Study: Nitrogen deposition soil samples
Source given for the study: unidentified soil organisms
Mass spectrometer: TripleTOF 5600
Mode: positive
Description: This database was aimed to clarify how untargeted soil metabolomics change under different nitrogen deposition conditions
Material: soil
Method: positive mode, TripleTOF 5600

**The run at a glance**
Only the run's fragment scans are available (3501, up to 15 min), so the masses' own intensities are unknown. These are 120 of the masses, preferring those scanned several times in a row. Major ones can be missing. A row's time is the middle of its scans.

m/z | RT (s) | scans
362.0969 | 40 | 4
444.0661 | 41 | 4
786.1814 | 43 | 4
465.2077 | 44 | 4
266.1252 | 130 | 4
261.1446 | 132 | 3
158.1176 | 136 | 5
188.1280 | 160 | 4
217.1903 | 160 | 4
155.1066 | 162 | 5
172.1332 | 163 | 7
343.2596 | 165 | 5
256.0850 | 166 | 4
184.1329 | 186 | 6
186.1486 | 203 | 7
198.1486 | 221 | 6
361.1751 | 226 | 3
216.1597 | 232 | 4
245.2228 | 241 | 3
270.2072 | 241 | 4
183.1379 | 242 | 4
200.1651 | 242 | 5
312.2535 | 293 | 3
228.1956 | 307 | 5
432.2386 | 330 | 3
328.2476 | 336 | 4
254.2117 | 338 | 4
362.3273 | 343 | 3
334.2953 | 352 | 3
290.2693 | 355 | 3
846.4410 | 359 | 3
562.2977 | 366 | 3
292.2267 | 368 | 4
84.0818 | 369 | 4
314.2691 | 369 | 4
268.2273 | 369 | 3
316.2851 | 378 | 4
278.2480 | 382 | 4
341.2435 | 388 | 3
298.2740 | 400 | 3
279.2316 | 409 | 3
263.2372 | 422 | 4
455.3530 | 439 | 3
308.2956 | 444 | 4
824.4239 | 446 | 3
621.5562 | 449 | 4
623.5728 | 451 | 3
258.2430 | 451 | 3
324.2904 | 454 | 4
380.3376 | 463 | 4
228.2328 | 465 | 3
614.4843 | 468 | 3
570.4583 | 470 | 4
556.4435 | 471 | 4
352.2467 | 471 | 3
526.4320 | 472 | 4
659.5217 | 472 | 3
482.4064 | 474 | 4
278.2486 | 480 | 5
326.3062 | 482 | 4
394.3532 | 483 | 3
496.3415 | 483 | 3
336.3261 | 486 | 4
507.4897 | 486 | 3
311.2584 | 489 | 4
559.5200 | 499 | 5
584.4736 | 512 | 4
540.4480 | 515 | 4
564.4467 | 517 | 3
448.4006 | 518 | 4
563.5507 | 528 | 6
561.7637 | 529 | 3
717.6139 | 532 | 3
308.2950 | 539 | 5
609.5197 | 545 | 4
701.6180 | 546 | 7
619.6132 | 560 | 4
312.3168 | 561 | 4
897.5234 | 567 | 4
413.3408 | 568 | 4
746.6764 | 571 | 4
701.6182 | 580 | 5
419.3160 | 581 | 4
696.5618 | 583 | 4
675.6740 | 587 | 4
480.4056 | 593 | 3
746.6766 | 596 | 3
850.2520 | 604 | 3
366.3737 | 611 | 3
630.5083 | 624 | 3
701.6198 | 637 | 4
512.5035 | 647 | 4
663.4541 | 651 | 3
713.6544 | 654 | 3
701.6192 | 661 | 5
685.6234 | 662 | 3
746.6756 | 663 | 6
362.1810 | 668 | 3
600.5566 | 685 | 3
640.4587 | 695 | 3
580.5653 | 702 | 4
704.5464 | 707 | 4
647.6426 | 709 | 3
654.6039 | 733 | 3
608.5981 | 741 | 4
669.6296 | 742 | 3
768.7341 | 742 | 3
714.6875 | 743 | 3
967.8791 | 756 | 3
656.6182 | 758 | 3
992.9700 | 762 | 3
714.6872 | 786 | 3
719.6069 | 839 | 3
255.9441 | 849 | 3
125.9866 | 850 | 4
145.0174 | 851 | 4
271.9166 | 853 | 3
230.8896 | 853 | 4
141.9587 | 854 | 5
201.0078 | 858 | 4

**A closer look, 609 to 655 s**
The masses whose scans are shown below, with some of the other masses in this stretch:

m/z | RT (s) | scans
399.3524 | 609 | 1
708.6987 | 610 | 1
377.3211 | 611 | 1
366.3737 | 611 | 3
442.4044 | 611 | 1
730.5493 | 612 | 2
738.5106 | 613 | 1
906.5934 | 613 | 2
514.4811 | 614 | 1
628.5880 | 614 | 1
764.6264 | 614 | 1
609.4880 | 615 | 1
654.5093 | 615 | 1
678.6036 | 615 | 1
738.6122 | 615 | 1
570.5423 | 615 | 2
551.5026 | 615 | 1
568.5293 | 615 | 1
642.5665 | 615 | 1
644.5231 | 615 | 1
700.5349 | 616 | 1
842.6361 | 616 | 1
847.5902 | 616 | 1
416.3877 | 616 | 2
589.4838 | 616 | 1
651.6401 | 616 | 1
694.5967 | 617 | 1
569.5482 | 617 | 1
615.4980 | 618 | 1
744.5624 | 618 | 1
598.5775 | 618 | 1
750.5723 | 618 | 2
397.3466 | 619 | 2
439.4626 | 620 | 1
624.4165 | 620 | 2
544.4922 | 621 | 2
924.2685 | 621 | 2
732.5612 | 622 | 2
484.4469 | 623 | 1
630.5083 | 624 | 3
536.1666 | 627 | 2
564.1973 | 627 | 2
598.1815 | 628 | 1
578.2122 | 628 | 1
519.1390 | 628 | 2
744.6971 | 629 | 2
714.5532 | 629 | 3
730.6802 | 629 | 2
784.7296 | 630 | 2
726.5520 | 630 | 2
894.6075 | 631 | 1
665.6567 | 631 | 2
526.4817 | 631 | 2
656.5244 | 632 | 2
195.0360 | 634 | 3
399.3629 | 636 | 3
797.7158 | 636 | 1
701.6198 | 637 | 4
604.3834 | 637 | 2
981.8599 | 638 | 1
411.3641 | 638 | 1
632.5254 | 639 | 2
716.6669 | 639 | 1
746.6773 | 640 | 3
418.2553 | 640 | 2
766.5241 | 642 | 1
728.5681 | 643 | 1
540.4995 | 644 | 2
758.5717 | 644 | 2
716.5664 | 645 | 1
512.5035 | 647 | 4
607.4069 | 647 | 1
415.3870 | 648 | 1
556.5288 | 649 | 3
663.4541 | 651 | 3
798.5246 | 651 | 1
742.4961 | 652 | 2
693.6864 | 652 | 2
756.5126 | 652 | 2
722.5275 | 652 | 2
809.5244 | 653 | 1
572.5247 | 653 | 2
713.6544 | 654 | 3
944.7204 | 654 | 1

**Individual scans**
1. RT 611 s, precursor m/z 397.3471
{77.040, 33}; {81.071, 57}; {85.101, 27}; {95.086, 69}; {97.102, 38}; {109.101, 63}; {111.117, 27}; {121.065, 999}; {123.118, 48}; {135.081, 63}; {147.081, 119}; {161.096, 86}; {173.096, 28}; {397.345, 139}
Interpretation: C28H45O+; most likely C28H44O as [M+H]+. No structure assigned.
Assigned peaks:
- 81.071 C6H9+
- 95.086 C7H11+
- 109.101 C8H13+
- 121.065 C8H9O+
- 123.118 C9H15+
- 135.081 C9H11O+
- 147.081 C10H11O+
- 161.096 C11H13O+
- 397.345 C28H45O+ (precursor)
Candidates for C28H44O [M+H]+, with the chance of each:
- CC(C)C(C)CCC(C)C1CCC2C3CCC4=CC(=O)C=CC4(C)C3CCC12C (in silico), p=0.10
- CCC(CCC(C)C1CCC2C1CCC1C2CCC2=CC(=O)C=CC21C)C(C)C, p=0.06
- other, p=0.84

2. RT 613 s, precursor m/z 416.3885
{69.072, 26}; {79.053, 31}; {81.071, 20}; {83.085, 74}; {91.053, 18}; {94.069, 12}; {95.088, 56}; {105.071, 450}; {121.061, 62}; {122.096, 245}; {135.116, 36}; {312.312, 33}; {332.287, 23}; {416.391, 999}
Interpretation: C28H50NO+; most likely C28H49NO as [M+H]+. No structure assigned. Likely class: Fatty Acyls.
Assigned peaks:
- 81.071 C6H9+
- 83.085 C6H11+
- 105.071 C8H9+
- 122.096 C8H12N+
- 135.116 C10H15+
- 416.391 C28H50NO+ (precursor)
Candidates for C28H49NO [M+H]+, with the chance of each:
- CCCCCCCCCCCCCCCCCCCC(=O)NCCc1ccccc1 (in silico), p=0.17
- other, p=0.83

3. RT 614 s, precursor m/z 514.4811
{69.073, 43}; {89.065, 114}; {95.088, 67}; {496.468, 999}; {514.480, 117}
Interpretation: Tentative composition C31H64NO4+. A better scan would help confirm this.

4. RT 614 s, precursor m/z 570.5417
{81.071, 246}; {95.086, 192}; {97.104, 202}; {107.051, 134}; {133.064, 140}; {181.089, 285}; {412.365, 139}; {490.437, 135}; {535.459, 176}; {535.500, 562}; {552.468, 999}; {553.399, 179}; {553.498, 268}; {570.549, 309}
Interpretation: Low-mass fragments fit 95.086 C7H11+.

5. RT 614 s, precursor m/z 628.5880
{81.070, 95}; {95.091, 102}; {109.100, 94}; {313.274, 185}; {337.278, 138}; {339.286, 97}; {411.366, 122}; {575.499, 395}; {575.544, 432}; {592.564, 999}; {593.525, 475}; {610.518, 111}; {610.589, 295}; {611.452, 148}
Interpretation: Tentative composition C38H78NO5+.

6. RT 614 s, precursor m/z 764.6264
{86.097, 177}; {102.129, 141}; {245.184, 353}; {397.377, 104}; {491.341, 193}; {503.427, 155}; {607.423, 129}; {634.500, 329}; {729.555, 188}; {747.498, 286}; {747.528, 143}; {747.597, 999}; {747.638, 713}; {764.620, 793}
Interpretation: Losses from the precursor: NH3 to 747.597. Low-mass fragments fit 102.129 C6H16N+, 86.097 C5H12N+. Possible markers: 86.097 (leucine or isoleucine immonium).

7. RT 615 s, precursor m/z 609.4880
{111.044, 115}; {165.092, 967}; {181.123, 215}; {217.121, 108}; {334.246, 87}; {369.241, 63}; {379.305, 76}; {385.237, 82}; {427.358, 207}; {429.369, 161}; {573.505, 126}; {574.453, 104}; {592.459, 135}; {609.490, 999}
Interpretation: Candidate ion formulas, none certain: C32H69N2O6S+ 0.58. Top candidate: [M+NH4]+ of C32H65NO6S. Under C32H69N2O6S+: assigned product ions: 592.459 C32H66NO6S+, 574.453 C32H64NO5S+, 429.369 C24H49N2O4+, 385.237 C16H37N2O6S+, 379.305 C20H43O6+, 369.241 C16H37N2O5S+, 217.121 C14H17O2+, 181.123 C11H17O2+, 165.092 C10H13O2+, 111.044 C6H7O2+. Losses from the precursor: H2O + NH3 to 574.453.

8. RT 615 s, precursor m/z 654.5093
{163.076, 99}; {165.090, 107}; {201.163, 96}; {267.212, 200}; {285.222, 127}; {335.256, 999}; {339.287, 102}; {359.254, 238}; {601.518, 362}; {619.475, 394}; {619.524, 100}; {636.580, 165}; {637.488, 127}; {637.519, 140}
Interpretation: Tentative composition C41H68NO5+. A better scan would help confirm this.

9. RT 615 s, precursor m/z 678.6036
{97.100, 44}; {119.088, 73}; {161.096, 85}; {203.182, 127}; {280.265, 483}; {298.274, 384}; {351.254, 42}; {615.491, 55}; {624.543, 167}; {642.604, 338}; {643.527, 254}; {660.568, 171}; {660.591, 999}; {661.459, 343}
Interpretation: Tentatively the lipid Cer 42:3;O4 (C42H79NO5, [M+H]+).
Assigned peaks:
- 161.096 C11H13O+
- 280.265 C18H34NO+
- 298.274 C18H36NO2+
- 351.254 C21H35O4+
- 660.568 C42H76O5+•
- 660.591 C42H78NO4+

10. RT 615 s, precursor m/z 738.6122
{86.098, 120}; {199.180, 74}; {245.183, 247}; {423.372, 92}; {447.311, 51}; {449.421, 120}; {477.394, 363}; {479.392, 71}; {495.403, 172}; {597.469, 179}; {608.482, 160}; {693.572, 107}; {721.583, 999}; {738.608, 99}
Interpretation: C41H80N5O6+; most likely C41H76N4O6 as [M+NH4]+. No structure assigned. A better scan would help confirm this.
Assigned peaks:
- 199.180 C11H23N2O+
- 423.372 C24H47N4O2+
- 449.421 C27H53N4O+
- 477.394 C30H53O4+
- 495.403 C30H55O5+
- 597.469 C33H63N3O6+•
- 721.583 C41H77N4O6+
- 738.608 C41H80N5O6+ (precursor)
Candidates for C41H76N4O6 [M+NH4]+, with the chance of each:
- CC(C)CCCCCCCCCCCC1CC(=O)NC(CC(C)C)C(=O)NC(CC(C)C)C(=O)NC(CC(C)C)C(=O)NC(CC(C)C)C(=O)O1 (in silico), p=0.05
- CCCCCCCCCCCCCCC1CC(=O)NC(CC(C)C)C(=O)NC(CC(C)C)C(=O)NC(CC(C)C)C(=O)NC(CC(C)C)C(=O)O1 (in silico), p=0.05
- other, p=0.90

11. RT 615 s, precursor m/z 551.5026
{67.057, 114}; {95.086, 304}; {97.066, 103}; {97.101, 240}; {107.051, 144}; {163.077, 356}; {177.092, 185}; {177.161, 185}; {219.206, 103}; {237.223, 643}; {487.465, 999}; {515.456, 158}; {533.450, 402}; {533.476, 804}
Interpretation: Tentative composition C35H67O4+. A better scan would help confirm this.

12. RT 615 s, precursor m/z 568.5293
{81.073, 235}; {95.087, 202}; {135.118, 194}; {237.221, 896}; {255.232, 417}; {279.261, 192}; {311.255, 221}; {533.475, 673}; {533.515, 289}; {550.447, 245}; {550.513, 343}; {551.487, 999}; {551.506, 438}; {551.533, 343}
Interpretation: The ion is C35H70NO4+.

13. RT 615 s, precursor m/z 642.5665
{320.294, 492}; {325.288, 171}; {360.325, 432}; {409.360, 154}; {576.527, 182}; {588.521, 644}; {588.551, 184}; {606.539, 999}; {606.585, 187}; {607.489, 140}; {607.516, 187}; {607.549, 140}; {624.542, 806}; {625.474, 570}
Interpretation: Tentative composition C38H76NO6+.

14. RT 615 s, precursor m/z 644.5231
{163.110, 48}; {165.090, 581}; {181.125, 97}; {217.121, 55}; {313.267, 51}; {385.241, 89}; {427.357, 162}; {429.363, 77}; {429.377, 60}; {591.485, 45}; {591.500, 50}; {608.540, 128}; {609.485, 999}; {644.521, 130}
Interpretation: C40H70NO5+; most likely C40H66O5 as [M+NH4]+. No structure assigned.
Assigned peaks:
- 427.357 C29H47O2+
- 591.500 C37H67O5+
- 609.485 C40H65O4+
- 644.521 C40H70NO5+ (precursor)

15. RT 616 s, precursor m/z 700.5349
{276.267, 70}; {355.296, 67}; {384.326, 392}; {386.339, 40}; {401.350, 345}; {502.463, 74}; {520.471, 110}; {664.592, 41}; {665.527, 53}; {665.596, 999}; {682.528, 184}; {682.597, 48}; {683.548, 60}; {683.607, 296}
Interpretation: Tentative composition C39H74NO9+. Some main peaks are unassigned, so the spectrum may be mixed.

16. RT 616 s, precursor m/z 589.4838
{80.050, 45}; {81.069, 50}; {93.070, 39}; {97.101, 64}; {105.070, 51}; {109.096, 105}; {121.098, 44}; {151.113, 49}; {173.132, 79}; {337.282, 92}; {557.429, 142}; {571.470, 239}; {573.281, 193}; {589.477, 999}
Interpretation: Low-mass fragments fit 173.132 C13H17+, 105.070 C8H9+, 97.101 C7H13+, 93.070 C7H9+, 80.050 C5H6N+.

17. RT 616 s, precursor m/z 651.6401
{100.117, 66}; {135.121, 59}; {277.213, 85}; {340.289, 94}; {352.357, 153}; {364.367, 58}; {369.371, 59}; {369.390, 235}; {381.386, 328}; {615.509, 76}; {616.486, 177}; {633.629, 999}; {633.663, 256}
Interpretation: C41H83N2O3+; most likely C41H82N2O3 as [M+H]+. No structure assigned. A better scan would help confirm this.
Assigned peaks:
- 352.357 C23H46NO+
- 369.371 C24H49O2+
- 381.386 C24H49N2O+
- 633.629 C41H81N2O2+

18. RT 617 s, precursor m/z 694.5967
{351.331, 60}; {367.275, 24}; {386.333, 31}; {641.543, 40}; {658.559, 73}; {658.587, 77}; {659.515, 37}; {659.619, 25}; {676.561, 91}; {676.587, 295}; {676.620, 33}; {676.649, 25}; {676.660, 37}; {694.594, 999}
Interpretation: Tentative composition C42H80NO6+.

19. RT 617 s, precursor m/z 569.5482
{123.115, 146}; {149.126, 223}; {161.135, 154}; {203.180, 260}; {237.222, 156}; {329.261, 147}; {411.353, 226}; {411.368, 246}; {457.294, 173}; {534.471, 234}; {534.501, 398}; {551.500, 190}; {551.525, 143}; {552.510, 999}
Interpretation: Candidate ion formulas, none certain: C36H73O4+ 0.20.

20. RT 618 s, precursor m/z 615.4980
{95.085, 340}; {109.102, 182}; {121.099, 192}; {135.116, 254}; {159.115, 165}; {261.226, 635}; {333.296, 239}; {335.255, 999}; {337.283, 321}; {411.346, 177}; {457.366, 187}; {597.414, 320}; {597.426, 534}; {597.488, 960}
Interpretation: The ion is C39H67O5+.

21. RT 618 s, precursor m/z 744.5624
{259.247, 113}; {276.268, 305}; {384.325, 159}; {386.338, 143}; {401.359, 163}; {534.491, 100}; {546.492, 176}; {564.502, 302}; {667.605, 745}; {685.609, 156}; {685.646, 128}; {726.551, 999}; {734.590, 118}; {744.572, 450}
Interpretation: C41H78NO10+; most likely C41H77NO10 as [M+H]+. No structure assigned.
Assigned peaks:
- 276.268 C19H34N+
- 384.325 C26H42NO+
- 534.491 C34H64NO3+
- 546.492 C35H64NO3+
- 564.502 C35H66NO4+
- 726.551 C41H76NO9+
- 744.572 C41H78NO10+ (precursor)

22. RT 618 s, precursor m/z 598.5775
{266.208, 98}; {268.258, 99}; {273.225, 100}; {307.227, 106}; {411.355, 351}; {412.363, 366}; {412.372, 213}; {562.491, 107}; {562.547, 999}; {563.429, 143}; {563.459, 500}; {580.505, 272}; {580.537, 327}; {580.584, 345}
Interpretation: Tentative composition C37H76NO4+. Some main peaks are unassigned, so the spectrum may be mixed.

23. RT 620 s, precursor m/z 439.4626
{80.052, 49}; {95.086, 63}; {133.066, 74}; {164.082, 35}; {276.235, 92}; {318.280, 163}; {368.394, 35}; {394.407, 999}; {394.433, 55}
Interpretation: Tentative composition C28H59N2O+.
Assigned peaks:
- 95.086 C7H11+
- 394.407 C26H52NO+

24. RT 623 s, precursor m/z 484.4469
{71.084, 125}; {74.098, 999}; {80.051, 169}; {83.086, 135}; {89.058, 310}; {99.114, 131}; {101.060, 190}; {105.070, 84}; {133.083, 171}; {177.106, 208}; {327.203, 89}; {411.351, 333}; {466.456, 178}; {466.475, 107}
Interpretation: Low-mass fragments fit 105.070 C8H9+, 101.060 C5H9O2+, 83.086 C6H11+.

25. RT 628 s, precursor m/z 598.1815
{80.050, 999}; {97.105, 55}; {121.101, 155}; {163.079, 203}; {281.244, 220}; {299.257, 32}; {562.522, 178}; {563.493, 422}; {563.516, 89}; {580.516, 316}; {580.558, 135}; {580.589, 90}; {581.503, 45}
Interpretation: Low-mass fragments fit 121.101 C9H13+, 80.050 C5H6N+.

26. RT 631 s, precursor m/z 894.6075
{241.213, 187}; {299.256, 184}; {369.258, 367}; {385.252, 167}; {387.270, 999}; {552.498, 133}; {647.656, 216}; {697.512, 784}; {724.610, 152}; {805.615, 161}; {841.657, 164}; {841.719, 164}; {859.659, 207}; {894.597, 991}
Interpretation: Tentative composition C46H89NO13P+.
Assigned peaks:
- 387.270 C28H35O+
- 552.498 C34H66NO4+
- 724.610 C43H82NO7+
- 894.597 C46H89NO13P+ (precursor)

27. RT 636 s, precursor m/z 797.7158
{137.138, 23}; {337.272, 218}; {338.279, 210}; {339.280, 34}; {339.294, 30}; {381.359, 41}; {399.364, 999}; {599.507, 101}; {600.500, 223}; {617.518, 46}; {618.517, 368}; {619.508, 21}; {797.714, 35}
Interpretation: Tentative composition C56H93O2+. Another ion of the same compound would help confirm this. Some main peaks are unassigned, so the spectrum may be mixed.

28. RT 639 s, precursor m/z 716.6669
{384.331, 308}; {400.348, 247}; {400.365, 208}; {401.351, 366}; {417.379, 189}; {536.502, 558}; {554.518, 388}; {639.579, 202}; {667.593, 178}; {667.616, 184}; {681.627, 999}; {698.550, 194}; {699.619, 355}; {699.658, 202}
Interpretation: Candidate ion formulas, none certain: C45H86N3O3+ 0.42. Losses from the precursor: H2O + NH3 to 681.627.

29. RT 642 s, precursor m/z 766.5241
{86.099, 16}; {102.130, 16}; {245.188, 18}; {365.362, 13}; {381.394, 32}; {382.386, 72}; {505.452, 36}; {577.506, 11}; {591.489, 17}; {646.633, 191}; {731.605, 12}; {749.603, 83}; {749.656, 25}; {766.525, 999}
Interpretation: Tentative composition C41H77KNO9+. Another ion of the same compound would help confirm this.

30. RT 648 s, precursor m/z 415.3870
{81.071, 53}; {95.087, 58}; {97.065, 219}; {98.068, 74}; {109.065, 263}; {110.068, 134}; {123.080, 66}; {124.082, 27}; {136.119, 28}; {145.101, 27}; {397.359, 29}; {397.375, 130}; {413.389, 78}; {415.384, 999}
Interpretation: Low-mass fragments fit 145.101 C11H13+, 95.087 C7H11+, 81.071 C6H9+.

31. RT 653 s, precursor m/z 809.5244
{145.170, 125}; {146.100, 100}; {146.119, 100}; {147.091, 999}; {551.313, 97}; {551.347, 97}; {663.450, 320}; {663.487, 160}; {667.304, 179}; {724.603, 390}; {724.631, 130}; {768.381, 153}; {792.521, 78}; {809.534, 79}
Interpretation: Low-mass fragments fit 147.091 C9H11N2+, 145.170 C8H21N2+.

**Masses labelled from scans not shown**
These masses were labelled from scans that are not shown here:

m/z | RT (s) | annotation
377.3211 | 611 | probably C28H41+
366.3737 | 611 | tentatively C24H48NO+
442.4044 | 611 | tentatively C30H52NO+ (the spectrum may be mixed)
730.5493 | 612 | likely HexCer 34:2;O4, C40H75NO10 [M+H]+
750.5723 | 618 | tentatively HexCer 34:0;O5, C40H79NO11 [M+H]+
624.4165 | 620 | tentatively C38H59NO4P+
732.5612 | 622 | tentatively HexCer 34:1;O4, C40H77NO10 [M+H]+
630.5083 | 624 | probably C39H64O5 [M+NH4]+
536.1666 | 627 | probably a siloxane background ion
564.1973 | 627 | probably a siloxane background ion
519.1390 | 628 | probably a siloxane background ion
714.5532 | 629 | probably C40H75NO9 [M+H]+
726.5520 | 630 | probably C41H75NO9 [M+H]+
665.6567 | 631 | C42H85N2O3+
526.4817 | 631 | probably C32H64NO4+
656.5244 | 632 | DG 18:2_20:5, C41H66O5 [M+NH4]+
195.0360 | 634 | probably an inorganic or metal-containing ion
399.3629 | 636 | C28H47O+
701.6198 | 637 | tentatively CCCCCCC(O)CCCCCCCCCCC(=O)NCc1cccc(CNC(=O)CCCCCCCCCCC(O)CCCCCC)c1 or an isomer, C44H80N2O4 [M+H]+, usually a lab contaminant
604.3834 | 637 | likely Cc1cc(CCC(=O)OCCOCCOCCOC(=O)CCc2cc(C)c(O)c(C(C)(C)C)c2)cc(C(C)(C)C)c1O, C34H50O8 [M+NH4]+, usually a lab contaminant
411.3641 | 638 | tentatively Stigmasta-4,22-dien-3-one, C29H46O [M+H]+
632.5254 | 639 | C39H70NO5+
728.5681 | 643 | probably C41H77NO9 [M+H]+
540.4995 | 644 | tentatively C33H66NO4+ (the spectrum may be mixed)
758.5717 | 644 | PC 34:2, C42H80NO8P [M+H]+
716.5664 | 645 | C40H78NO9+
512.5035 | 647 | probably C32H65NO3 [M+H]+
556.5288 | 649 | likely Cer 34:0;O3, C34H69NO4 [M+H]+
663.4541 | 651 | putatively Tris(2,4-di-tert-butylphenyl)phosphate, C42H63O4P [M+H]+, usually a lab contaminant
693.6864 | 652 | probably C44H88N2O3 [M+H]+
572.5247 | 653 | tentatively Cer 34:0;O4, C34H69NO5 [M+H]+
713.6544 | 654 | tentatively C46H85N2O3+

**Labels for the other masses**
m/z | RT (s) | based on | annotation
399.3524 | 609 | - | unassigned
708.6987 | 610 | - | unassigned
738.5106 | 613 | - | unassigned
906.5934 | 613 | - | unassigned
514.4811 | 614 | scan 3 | tentatively C31H64NO4+
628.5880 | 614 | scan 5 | tentatively C38H78NO5+
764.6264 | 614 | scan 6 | unassigned
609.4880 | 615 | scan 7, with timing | probably [M+H-H2O]+ of the molecule that gives 644.5231 (C40H66O5)
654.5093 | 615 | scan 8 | tentatively C41H68NO5+
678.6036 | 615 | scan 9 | tentatively Cer 42:3;O4, C42H79NO5 [M+H]+
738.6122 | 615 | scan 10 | probably C41H76N4O6 [M+NH4]+
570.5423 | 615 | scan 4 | unassigned
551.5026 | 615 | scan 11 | tentatively C35H67O4+
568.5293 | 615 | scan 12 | probably C35H70NO4+
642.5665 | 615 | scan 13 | tentatively C38H76NO6+
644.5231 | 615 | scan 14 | probably C40H66O5 [M+NH4]+
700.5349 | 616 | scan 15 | tentatively C39H74NO9+ (the spectrum may be mixed)
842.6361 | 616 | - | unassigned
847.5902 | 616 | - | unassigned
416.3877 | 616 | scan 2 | probably C28H49NO [M+H]+
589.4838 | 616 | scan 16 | unassigned
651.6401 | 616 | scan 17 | probably C41H82N2O3 [M+H]+
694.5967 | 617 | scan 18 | tentatively C42H80NO6+
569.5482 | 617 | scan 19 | unassigned
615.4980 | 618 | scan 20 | probably C39H67O5+
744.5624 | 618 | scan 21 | probably C41H77NO10 [M+H]+
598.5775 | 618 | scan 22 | tentatively C37H76NO4+ (the spectrum may be mixed)
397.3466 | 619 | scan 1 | probably C28H44O [M+H]+
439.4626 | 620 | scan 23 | tentatively C28H59N2O+
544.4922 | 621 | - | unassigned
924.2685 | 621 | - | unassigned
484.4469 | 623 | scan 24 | unassigned
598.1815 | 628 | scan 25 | unassigned
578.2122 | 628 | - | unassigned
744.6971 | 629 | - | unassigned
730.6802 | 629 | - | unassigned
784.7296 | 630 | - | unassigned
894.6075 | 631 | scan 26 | tentatively C46H89NO13P+
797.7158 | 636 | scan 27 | tentatively C56H93O2+ (the spectrum may be mixed)
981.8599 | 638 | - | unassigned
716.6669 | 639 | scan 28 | unassigned
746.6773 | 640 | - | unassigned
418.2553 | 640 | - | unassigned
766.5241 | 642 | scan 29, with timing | probably [M+K]+ of the molecule that gives 728.5681 (C41H77NO9)
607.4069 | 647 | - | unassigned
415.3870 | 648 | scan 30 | unassigned
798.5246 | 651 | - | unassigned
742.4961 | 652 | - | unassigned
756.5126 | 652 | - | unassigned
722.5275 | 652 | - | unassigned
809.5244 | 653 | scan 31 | unassigned
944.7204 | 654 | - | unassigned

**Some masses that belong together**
- At 615 s, 2 masses probably come from one molecule, C40H66O5: 644.5231 [M+NH4]+ and 609.4880 [M+H-H2O]+.
- At 643 s, 2 masses probably come from one molecule, C41H77NO9: 728.5681 [M+H]+ and 766.5241 [M+K]+.